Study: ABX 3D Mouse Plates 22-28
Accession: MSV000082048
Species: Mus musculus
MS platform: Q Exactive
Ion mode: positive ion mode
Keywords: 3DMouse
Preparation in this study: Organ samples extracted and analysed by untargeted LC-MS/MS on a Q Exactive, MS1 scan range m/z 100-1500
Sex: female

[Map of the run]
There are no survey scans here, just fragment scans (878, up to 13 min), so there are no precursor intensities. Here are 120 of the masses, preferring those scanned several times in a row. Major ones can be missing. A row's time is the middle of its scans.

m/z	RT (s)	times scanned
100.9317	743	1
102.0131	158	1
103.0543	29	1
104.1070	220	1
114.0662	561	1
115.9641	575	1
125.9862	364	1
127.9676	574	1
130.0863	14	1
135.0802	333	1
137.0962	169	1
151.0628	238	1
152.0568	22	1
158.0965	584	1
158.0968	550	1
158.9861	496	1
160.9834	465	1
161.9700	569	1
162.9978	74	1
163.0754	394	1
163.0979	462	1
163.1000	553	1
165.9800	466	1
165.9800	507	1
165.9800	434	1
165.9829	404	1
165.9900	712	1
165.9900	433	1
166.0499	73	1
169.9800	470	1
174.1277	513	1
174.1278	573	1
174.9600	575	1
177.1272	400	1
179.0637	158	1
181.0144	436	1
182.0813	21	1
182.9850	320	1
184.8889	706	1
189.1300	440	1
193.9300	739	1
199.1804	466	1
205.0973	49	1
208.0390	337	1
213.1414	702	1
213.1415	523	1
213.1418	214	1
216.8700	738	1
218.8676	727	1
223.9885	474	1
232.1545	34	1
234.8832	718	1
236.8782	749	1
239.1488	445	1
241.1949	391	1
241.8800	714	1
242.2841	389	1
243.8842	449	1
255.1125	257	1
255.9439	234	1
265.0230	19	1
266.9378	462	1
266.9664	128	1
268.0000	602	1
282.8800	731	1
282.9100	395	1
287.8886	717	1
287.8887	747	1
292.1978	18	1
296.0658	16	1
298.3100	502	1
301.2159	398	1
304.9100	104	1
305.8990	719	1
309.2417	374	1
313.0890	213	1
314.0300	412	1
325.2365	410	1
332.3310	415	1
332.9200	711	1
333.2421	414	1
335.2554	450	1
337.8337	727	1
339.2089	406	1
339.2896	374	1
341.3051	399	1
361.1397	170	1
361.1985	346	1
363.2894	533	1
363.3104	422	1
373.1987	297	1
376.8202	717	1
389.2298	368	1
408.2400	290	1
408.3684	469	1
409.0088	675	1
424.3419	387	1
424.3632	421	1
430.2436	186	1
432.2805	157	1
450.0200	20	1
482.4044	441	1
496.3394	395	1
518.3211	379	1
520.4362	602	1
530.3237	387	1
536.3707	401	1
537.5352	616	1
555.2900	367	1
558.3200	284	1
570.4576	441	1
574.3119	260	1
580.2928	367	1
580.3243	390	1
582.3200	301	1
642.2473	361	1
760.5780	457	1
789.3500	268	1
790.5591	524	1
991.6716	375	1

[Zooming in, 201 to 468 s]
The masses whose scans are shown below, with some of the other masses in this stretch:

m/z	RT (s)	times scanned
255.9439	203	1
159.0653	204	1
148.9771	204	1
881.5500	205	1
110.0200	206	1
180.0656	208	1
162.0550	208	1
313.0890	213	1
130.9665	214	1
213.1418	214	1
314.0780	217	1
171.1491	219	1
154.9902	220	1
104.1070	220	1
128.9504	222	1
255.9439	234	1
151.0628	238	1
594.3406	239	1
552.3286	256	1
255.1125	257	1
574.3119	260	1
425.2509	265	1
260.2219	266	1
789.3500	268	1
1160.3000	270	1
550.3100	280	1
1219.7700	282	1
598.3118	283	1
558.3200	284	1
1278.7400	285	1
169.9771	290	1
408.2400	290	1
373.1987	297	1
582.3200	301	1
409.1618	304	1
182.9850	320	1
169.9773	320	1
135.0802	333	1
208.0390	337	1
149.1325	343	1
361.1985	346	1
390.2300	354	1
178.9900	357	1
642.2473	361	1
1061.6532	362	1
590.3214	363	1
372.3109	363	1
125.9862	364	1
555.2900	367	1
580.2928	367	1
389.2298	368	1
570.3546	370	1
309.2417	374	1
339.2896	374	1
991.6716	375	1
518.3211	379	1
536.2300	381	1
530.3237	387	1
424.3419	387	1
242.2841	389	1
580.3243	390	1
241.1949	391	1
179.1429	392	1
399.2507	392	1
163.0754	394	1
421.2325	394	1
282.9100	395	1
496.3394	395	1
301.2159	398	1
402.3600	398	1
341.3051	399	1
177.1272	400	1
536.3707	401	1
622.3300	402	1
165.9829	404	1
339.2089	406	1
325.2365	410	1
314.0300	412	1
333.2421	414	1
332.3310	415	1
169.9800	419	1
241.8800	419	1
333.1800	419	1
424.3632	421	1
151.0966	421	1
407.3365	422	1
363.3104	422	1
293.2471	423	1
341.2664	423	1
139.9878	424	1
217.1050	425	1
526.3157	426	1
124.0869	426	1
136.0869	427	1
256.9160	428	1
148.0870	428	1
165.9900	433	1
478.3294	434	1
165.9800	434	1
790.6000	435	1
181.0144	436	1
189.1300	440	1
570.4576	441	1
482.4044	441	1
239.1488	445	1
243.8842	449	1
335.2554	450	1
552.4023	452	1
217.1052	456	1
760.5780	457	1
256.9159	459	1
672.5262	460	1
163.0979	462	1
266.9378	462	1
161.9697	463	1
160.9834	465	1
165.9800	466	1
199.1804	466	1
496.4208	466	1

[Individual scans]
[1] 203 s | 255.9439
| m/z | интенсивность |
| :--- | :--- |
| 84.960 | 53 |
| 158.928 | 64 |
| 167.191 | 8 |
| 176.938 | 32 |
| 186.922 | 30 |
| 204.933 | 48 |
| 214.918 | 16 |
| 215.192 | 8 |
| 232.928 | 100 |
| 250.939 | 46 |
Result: Likely inorganic or metal-containing ion. Estimated probability 0.80.

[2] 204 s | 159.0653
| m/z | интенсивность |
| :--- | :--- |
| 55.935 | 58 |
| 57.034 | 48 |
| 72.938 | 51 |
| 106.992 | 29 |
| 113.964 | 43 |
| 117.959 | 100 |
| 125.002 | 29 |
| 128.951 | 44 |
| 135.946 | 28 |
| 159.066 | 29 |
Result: Best ion formula, uncertain: C7H11O4+. This scan alone may not settle the call. Much of the strong signal is not assigned to this ion.

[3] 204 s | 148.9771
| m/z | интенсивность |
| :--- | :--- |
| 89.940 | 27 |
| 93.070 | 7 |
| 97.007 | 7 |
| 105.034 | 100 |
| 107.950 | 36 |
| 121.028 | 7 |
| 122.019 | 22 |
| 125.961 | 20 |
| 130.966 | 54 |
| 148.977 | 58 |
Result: Likely iron adduct ion: FeC2H7NO3+. Estimated probability 0.97.

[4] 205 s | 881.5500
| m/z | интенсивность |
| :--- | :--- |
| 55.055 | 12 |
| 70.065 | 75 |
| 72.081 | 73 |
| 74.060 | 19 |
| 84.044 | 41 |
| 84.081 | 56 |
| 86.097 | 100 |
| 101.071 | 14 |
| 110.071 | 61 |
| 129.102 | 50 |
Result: Fragments with one fitting formula: 110.071 C5H8N3+, 101.071 C4H9N2O+, 86.097 C5H12N+, 84.081 C5H10N+, 84.044 C4H6NO+, 74.060 C3H8NO+, 72.081 C4H10N+, 70.065 C4H8N+, 55.055 C4H7+. Possible markers: 110.071 (histidine immonium), 86.097 (leucine or isoleucine immonium), 84.081 (lysine or pipecolate immonium).

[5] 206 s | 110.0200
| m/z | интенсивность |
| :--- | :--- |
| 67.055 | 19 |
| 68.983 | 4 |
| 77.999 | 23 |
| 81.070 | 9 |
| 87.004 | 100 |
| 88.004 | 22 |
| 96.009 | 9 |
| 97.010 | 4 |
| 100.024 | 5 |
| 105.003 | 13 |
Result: Likely inorganic or metal-containing ion. This scan alone may not settle the call. Estimated probability 0.89.

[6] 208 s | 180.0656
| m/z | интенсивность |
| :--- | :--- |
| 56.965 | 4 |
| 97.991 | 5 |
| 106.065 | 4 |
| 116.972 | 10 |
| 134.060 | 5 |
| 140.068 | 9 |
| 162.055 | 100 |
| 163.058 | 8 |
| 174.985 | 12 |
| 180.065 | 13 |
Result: C9H10NO3+; most likely C9H9NO3 as [M+H]+. No structure assigned. Estimated probability 0.72.
Fragment ions: 106.065 C7H8N+ (C2H2O3 lost) | 134.060 C8H8NO+ (CH2O2 lost) | 162.055 C9H8NO2+ (H2O lost) | 180.065 C9H10NO3+ (precursor)
Structure candidates for C9H9NO3 [M+H]+, most likely first: O=C(O)c1cc2c(nc1O)CCC2: 0.11 | 7-(hydroxymethyl)-4-methyl-1H-furo[3,4-c]pyridin-3-one, Cc1ncc(CO)c2c1C(=O)OC2: 0.03 | none of these: 0.86

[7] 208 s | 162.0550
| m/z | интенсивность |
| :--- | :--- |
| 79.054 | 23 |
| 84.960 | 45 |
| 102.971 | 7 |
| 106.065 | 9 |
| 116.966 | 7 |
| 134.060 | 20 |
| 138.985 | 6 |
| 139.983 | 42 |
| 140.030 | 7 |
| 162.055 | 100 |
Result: Composition C9H8NO2+; not identified further. This scan alone may not settle the call.

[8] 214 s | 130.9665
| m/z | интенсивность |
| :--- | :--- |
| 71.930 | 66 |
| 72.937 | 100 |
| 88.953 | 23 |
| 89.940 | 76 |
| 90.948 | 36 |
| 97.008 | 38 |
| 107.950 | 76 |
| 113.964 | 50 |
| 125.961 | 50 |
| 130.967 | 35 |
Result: Likely iron adduct ion: FeC2H5NO2+. Estimated probability 0.97.

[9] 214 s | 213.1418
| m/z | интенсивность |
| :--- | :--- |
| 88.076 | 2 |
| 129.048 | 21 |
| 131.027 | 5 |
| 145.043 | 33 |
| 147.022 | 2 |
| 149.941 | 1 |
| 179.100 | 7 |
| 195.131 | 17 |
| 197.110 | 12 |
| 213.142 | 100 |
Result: Losses from the precursor: H2O to 195.131.

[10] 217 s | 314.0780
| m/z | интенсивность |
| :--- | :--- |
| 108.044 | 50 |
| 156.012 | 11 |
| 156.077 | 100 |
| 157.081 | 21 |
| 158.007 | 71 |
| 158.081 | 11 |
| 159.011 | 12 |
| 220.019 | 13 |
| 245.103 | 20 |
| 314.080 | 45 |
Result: Fragments with one fitting formula: 158.081 C7H12NO3+, 156.077 C6H10N3O2+, 108.044 C6H6NO+.

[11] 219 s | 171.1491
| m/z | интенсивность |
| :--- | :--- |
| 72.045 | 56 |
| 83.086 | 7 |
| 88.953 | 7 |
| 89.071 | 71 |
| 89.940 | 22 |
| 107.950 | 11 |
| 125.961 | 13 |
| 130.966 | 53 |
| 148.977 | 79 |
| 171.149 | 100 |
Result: Best ion formula, uncertain: C9H19N2O+.

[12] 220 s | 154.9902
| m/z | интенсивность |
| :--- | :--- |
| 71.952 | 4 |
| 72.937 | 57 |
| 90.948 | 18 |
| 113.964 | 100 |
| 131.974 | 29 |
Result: Likely inorganic or metal-containing ion. Estimated probability 0.80.

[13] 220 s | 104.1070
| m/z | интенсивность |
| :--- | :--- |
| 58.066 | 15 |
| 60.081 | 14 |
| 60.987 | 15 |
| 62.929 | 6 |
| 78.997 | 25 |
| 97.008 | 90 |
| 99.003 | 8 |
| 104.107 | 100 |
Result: Composition C5H14NO+; not identified further. Much of the strong signal is not assigned to this ion.

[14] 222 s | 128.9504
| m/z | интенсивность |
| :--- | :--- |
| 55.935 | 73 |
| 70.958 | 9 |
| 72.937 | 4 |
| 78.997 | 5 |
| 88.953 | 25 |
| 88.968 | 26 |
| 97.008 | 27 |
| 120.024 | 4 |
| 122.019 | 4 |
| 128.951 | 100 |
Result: Likely inorganic or metal-containing ion. Estimated probability 0.80.

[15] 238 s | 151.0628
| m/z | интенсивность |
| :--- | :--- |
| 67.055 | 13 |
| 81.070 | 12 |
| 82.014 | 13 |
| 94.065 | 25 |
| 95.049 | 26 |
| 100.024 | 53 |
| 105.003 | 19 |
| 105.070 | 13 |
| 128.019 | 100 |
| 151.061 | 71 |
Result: Fragments with one fitting formula: 105.070 C8H9+, 94.065 C6H8N+, 81.070 C6H9+.

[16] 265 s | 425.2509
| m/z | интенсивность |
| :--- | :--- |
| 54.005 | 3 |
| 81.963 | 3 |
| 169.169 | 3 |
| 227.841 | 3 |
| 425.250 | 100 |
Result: Composition C21H38NaO7+; not identified further. This scan alone may not settle the call.

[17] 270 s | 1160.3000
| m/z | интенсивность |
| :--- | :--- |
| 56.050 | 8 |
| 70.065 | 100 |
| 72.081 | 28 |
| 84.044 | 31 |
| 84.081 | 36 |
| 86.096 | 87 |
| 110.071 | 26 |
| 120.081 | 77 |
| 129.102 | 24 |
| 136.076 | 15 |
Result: Fragments with one fitting formula: 120.081 C8H10N+, 110.071 C5H8N3+, 86.096 C5H12N+, 84.081 C5H10N+, 84.044 C4H6NO+, 72.081 C4H10N+, 70.065 C4H8N+, 56.050 C3H6N+. Possible markers: 120.081 (phenylalanine immonium), 110.071 (histidine immonium), 86.096 (leucine or isoleucine immonium).

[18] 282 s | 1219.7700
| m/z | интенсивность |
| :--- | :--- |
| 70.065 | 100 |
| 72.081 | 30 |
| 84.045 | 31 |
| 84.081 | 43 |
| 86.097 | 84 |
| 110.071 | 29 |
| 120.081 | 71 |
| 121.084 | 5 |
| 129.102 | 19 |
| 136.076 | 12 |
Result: Fragments with one fitting formula: 136.076 C8H10NO+, 120.081 C8H10N+, 110.071 C5H8N3+, 86.097 C5H12N+, 84.081 C5H10N+, 84.045 C4H6NO+, 72.081 C4H10N+, 70.065 C4H8N+. Possible markers: 120.081 (phenylalanine immonium), 110.071 (histidine immonium), 86.097 (leucine or isoleucine immonium).

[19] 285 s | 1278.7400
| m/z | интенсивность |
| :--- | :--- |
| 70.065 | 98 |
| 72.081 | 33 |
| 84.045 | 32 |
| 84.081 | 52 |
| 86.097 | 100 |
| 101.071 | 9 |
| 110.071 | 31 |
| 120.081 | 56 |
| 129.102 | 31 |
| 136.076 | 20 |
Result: Fragments with one fitting formula: 136.076 C8H10NO+, 129.102 C6H13N2O+, 120.081 C8H10N+, 101.071 C4H9N2O+, 86.097 C5H12N+, 84.081 C5H10N+, 84.045 C4H6NO+, 72.081 C4H10N+, 70.065 C4H8N+. Possible markers: 136.076 (tyrosine immonium), 120.081 (phenylalanine immonium), 86.097 (leucine or isoleucine immonium).

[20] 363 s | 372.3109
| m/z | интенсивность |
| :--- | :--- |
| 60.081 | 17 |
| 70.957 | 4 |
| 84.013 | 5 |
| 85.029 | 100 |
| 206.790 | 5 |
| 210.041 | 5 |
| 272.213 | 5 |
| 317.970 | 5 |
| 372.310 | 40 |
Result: Best ion formula, uncertain: C21H42NO4+. Estimated probability 0.87. Class: Fatty Acyls.
Fragment ions: 60.081 C3H10N+ | 85.029 C4H5O2+ | 372.310 C21H42NO4+ (precursor)

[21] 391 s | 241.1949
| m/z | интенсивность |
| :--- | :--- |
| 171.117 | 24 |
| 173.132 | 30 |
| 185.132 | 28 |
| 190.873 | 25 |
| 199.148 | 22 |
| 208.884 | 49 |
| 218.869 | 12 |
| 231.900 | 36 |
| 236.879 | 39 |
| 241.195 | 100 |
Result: Composition C18H25+; not identified further. This scan alone may not settle the call.

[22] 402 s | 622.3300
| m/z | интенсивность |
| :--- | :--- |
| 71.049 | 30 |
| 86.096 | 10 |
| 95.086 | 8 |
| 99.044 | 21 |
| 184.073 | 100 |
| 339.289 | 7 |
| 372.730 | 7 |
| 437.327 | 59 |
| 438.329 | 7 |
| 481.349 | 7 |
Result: Fragments with one fitting formula: 95.086 C7H11+, 86.096 C5H12N+, 71.049 C4H7O+. Candidate ion formulas, none certain: C36H49NO6P+ 0.09.

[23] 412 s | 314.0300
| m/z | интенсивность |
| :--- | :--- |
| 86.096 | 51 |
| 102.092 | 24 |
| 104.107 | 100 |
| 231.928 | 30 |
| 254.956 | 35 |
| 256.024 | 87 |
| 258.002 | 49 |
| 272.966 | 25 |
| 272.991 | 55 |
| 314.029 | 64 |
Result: Losses from the precursor: C3H9N to 254.956. Fragments with one fitting formula: 104.107 C5H14NO+, 102.092 C5H12NO+, 86.096 C5H12N+. Possible markers: 104.107 (choline).

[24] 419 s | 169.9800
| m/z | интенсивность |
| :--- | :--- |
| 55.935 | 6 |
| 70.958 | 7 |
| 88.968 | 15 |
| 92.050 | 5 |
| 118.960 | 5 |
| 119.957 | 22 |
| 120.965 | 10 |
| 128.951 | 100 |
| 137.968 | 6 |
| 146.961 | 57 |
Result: Likely inorganic or metal-containing ion. Estimated probability 0.80.

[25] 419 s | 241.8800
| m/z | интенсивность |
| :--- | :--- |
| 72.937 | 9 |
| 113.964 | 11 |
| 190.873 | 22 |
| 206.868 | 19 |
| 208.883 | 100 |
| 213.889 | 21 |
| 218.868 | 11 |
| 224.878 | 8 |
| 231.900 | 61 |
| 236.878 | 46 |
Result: Likely inorganic or metal-containing ion. Estimated probability 0.80.

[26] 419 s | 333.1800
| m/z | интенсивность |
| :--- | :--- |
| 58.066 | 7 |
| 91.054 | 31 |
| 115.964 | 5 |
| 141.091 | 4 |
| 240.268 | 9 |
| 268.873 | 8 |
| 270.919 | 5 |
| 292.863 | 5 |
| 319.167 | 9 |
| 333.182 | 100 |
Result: Tentatively Cannabinol, CCCCCc1cc(O)c2c(c1)OC(C)(C)c1ccc(C)cc1-2 or a related isomer (C21H26O2, [M+Na]+). Estimated probability 0.53.
Fragment ions: 91.054 C7H7+ | 141.091 C8H13O2+ | 319.167 C20H24NaO2+ (CH2 lost) | 333.182 C21H26NaO2+ (precursor)
Structure candidates for C21H26O2 [M+Na]+, most likely first: Cannabinol, CCCCCc1cc(O)c2c(c1)OC(C)(C)c1ccc(C)cc1-2: 0.48 | none of these: 0.52

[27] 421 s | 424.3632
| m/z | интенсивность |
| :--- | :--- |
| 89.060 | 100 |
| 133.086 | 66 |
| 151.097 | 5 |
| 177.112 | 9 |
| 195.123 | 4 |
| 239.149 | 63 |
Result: [M+NH4]+ of C22H46O6; probably Laureth-5, CCCCCCCCCCCCOCCOCCOCCOCCOCCO or a near isomer. Estimated probability 0.78.
Fragment ions: 151.097 C6H15O4+ | 195.123 C8H19O5+ | 239.149 C10H23O6+
Structure candidates for C22H46O6 [M+NH4]+, most likely first: Laureth-5, CCCCCCCCCCCCOCCOCCOCCOCCOCCO: 0.49 | CCCCCCCCCCC(C)OCCOCCOCCOCCOCCO: 0.17 | CCCCCCCCCC(CC)OCCOCCOCCOCCOCCO: 0.09 | CCCCCCCC(CCCC)OCCOCCOCCOCCOCCO: 0.04 | none of these: 0.21

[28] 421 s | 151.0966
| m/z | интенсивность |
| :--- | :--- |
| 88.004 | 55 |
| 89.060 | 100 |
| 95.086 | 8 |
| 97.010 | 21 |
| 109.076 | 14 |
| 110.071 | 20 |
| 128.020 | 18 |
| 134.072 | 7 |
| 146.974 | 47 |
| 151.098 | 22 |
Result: [M+H]+ of C6H14O4, probably Triethylene glycol, OCCOCCOCCO.

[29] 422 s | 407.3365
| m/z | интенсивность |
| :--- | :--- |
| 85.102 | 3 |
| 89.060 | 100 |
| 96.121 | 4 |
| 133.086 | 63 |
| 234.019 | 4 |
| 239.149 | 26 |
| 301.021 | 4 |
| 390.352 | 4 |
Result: Elutes with scan 27, and the two masses fit one molecule, C22H46O6, as [M+NH4]+ there and [M+H]+ here. [M+H]+ of C22H46O6; probably Laureth-5, CCCCCCCCCCCCOCCOCCOCCOCCOCCO or a near isomer. Estimated probability 0.72. Class: Organooxygen compounds.
Fragment ions: 239.149 C10H23O6+

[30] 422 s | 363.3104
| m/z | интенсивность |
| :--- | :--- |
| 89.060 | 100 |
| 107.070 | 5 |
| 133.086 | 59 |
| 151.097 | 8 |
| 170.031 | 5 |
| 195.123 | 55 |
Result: Tentatively 3,6,9,12-Tetraoxatetracosan-1-ol, CCCCCCCCCCCCOCCOCCOCCOCCO or a related isomer (C20H42O5, [M+H]+). Estimated probability 0.50.
Fragment ions: 107.070 C4H11O3+ | 151.097 C6H15O4+ | 195.123 C8H19O5+

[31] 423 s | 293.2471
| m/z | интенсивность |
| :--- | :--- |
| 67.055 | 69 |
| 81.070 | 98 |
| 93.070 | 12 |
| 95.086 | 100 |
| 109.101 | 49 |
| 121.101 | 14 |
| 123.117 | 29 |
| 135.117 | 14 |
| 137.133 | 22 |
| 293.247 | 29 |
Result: Tentatively the lipid FA 18:3 methyl ester (C19H32O2, [M+H]+). Estimated probability 0.59.
Fragment ions: 67.055 C5H7+ | 81.070 C6H9+ | 93.070 C7H9+ | 95.086 C7H11+ | 109.101 C8H13+ | 121.101 C9H13+ | 123.117 C9H15+ | 135.117 C10H15+ | 137.133 C10H17+ | 293.247 C19H33O2+ (precursor)

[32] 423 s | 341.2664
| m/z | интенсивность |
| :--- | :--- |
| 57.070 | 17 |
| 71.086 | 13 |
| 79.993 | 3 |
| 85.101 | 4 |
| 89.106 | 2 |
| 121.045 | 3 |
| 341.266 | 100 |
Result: Tentatively Triethylene Glycol Monododecyl Ether, CCCCCCCCCCCCOCCOCCOCCO or a related isomer (C18H38O4, [M+Na]+). Estimated probability 0.65. Class: Organooxygen compounds. This ion alone may not settle the call.
Fragment ions: 57.070 C4H9+ | 71.086 C5H11+ | 85.101 C6H13+ | 341.266 C18H38NaO4+ (precursor)

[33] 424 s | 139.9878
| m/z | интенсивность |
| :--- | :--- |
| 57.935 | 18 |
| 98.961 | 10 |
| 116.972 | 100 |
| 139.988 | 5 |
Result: Likely inorganic or metal-containing ion. This scan alone may not settle the call. Estimated probability 0.78.

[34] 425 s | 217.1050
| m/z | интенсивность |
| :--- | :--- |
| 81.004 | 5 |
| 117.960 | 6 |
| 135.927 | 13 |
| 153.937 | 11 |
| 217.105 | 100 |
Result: Likely inorganic or metal-containing ion. This scan alone may not settle the call. Estimated probability 0.75.

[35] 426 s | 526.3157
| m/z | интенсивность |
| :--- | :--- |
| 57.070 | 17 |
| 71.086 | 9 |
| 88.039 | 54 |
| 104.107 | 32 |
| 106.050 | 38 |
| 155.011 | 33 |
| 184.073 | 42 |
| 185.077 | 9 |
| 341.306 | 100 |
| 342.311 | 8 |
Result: Tentatively the lipid LPS 18:0 (C24H48NO9P, [M+H]+). Estimated probability 0.92.
Fragment ions: 57.070 C4H9+ | 71.086 C5H11+ | 88.039 C3H6NO2+ | 104.107 C5H14NO+ | 106.050 C3H8NO3+ | 155.011 C3H8O5P+ | 184.073 C5H15NO4P+ | 341.306 C21H41O3+

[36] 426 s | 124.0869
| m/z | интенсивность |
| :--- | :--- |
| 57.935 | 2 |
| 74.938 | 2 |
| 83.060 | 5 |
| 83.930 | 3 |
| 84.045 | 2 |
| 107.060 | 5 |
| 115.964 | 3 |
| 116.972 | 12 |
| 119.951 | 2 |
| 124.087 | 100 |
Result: Composition C6H10N3+; not identified further.

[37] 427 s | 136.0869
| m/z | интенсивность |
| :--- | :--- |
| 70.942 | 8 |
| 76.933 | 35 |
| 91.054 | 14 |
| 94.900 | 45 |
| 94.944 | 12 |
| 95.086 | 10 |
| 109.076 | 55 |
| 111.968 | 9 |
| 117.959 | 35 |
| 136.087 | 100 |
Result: Composition C7H10N3+; not identified further.

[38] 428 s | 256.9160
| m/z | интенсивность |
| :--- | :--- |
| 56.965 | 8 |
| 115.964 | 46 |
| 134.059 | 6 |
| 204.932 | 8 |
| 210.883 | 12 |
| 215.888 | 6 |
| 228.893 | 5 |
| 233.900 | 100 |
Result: Likely inorganic or metal-containing ion. Estimated probability 0.80.

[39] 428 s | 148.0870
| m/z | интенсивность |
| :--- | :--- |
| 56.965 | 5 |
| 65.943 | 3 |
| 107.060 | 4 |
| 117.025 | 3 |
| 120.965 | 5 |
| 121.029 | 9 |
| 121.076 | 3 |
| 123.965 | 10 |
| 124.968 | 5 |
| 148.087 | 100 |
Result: Best ion formula, uncertain: C8H10N3+.

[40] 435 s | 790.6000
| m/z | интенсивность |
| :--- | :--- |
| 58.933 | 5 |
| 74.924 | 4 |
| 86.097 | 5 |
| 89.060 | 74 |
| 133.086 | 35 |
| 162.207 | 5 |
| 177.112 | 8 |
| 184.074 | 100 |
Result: Fragments with one fitting formula: 89.060 C4H9O2+, 86.097 C5H12N+. Possible markers: 89.060 (polyethylene glycol unit).

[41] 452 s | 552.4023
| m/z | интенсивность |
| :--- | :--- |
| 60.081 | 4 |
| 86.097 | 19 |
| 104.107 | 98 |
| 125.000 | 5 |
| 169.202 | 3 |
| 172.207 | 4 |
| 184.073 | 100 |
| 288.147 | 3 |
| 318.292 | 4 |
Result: lysophosphatidylcholine; LPC 20:0; C28H58NO7P; [M+H]+.
Fragment ions: 86.097 C5H12N+ | 104.107 C5H14NO+ | 125.000 C2H6O4P+ | 184.073 C5H15NO4P+

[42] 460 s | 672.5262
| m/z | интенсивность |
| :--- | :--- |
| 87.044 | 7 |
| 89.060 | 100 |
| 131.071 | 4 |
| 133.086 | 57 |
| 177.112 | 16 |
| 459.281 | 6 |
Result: C34H74NO11+; most likely C34H70O11 as [M+NH4]+. No structure assigned. Estimated probability 0.92.
Fragment ions: 87.044 C4H7O2+ | 89.060 C4H9O2+ | 131.071 C6H11O3+ | 133.086 C6H13O3+ | 177.112 C8H17O4+ | 459.281 C20H43O11+
Structure candidates for C34H70O11 [M+NH4]+, most likely first: CCCCCCCCCCCCCCOCCOCCOCCOCCOCCOCCOCCOCCOCCOCCO: 0.28 | CCCCCCCCCCCCC(C)OCCOCCOCCOCCOCCOCCOCCOCCOCCOCCO (in silico): 0.05 | none of these: 0.67

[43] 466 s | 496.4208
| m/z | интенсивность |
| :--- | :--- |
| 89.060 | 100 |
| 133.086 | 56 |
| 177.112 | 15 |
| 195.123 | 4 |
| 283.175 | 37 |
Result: C26H58NO7+; most likely C26H54O7 as [M+NH4]+. No structure assigned. Estimated probability 0.92. Class: Organooxygen compounds.
Fragment ions: 283.175 C12H27O7+

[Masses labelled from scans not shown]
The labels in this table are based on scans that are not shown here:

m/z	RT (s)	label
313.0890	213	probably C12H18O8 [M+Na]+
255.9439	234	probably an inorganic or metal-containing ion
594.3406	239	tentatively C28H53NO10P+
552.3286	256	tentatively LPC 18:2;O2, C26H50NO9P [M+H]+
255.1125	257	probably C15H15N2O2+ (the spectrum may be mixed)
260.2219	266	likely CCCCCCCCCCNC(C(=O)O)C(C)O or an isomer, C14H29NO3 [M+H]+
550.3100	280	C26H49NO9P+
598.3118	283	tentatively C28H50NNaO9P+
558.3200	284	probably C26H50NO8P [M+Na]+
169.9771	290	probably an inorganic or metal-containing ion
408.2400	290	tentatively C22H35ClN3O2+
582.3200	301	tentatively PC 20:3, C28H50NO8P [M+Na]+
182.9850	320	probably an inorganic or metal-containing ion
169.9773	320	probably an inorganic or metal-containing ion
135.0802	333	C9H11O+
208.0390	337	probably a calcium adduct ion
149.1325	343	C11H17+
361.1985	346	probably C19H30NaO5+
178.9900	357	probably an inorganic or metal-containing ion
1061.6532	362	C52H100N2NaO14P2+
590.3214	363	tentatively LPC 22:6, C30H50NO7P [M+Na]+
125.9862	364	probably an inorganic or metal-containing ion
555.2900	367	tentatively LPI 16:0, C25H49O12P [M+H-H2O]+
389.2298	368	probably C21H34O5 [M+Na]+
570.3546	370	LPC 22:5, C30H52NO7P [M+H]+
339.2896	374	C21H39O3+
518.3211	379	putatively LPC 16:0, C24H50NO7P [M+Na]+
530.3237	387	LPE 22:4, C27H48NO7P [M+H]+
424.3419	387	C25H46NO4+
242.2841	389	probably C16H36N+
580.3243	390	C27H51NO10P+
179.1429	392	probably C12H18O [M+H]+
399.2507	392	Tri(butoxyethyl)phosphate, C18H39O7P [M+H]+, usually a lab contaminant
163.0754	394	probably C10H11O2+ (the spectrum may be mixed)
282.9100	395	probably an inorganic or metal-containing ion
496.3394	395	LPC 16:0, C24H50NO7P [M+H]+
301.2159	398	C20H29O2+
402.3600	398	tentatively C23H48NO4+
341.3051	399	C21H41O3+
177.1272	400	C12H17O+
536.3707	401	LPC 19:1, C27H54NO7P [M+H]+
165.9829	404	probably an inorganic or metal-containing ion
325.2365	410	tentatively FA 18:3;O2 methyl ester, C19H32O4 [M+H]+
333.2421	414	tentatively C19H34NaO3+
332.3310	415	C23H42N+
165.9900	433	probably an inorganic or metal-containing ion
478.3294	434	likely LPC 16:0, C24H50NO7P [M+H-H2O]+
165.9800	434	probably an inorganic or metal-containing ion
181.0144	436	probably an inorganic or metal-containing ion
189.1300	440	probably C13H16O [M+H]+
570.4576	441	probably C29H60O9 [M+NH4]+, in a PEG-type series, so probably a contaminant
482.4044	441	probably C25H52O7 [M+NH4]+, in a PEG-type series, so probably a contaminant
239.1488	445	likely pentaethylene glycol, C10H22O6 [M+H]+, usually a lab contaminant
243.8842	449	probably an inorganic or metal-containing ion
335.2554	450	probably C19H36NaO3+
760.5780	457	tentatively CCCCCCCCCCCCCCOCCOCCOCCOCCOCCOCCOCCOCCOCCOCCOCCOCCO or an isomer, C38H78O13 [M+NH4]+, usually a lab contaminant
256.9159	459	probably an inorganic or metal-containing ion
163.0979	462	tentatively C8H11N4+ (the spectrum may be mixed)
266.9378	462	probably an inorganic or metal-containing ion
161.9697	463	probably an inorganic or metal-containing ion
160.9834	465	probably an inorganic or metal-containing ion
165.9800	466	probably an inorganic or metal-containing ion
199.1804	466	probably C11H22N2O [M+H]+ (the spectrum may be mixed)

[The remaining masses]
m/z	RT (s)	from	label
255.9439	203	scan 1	probably an inorganic or metal-containing ion
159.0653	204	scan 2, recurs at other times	tentatively C7H11O4+ (the spectrum may be mixed) (perhaps background, or a peak's tail)
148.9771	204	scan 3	probably an iron adduct ion
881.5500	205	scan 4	unknown
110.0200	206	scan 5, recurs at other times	probably an inorganic or metal-containing ion (perhaps background, or a peak's tail)
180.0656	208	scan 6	probably C9H9NO3 [M+H]+
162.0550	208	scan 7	probably C9H8NO2+
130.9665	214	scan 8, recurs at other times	probably an iron adduct ion (perhaps background, or a peak's tail)
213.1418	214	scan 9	unknown
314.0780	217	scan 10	unknown
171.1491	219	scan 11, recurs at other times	tentatively C9H19N2O+ (perhaps background, or a peak's tail)
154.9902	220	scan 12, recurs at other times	probably an inorganic or metal-containing ion (perhaps background, or a peak's tail)
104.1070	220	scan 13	probably C5H14NO+ (the spectrum may be mixed)
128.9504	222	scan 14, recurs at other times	probably an inorganic or metal-containing ion (perhaps background, or a peak's tail)
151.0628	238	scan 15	unknown
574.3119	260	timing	probably [M+Na]+ of the molecule that gives 552.3286 (tentatively LPC 18:2;O2)
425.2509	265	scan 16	probably C21H38NaO7+
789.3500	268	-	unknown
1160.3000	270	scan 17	unknown
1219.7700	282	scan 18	unknown
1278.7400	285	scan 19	unknown
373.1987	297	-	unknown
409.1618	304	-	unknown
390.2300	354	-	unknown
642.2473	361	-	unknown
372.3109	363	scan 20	tentatively C21H42NO4+
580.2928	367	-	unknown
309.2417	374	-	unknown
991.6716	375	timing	probably [2M+H]+ of the molecule that gives 518.3211 (putatively LPC 16:0)
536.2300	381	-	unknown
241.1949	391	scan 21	probably C18H25+
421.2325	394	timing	probably [M+Na]+ of the molecule that gives 399.2507 (Tri(butoxyethyl)phosphate), usually a lab contaminant
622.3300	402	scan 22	unknown
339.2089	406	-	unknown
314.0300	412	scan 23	unknown
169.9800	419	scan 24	probably an inorganic or metal-containing ion
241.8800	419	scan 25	probably an inorganic or metal-containing ion
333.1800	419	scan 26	tentatively Cannabinol or an isomer, C21H26O2 [M+Na]+
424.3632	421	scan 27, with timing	probably [M+NH4]+ of the molecule that gives 407.3365 (likely Laureth-5 or an isomer), usually a lab contaminant
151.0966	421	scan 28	likely Triethylene glycol, C6H14O4 [M+H]+, usually a lab contaminant
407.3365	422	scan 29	likely Laureth-5 or an isomer, C22H46O6 [M+H]+, usually a lab contaminant
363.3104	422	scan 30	tentatively 3,6,9,12-Tetraoxatetracosan-1-ol or an isomer, C20H42O5 [M+H]+, usually a lab contaminant
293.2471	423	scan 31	tentatively FA 18:3 methyl ester, C19H32O2 [M+H]+
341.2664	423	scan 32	tentatively Triethylene Glycol Monododecyl Ether or an isomer, C18H38O4 [M+Na]+, usually a lab contaminant
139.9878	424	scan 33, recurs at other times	probably an inorganic or metal-containing ion (perhaps background, or a peak's tail)
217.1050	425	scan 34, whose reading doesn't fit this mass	unknown
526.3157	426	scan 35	tentatively LPS 18:0, C24H48NO9P [M+H]+
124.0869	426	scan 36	probably C6H10N3+
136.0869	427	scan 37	probably C7H10N3+
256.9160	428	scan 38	probably an inorganic or metal-containing ion
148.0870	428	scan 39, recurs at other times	tentatively C8H10N3+ (perhaps background, or a peak's tail)
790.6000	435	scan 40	unknown
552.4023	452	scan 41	LPC 20:0, C28H58NO7P [M+H]+
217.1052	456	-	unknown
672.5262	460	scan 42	probably C34H70O11 [M+NH4]+, in a PEG-type series, so probably a contaminant
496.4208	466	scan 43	probably C26H54O7 [M+NH4]+, in a PEG-type series, so probably a contaminant

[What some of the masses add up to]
- At 256 s, 2 masses probably come from one molecule, tentatively LPC 18:2;O2 (C26H50NO9P): 552.3286 [M+H]+ and 574.3119 [M+Na]+.
- At 379 s, 2 masses probably come from one molecule, putatively LPC 16:0 (C24H50NO7P): 518.3211 [M+Na]+ and 991.6716 [2M+H]+.
- At 392 s, 2 masses probably come from one molecule, Tri(butoxyethyl)phosphate (C18H39O7P), usually a lab contaminant: 399.2507 [M+H]+ and 421.2325 [M+Na]+.
- At 422 s, 2 masses probably come from one molecule, likely Laureth-5 or an isomer (C22H46O6), usually a lab contaminant: 407.3365 [M+H]+ and 424.3632 [M+NH4]+.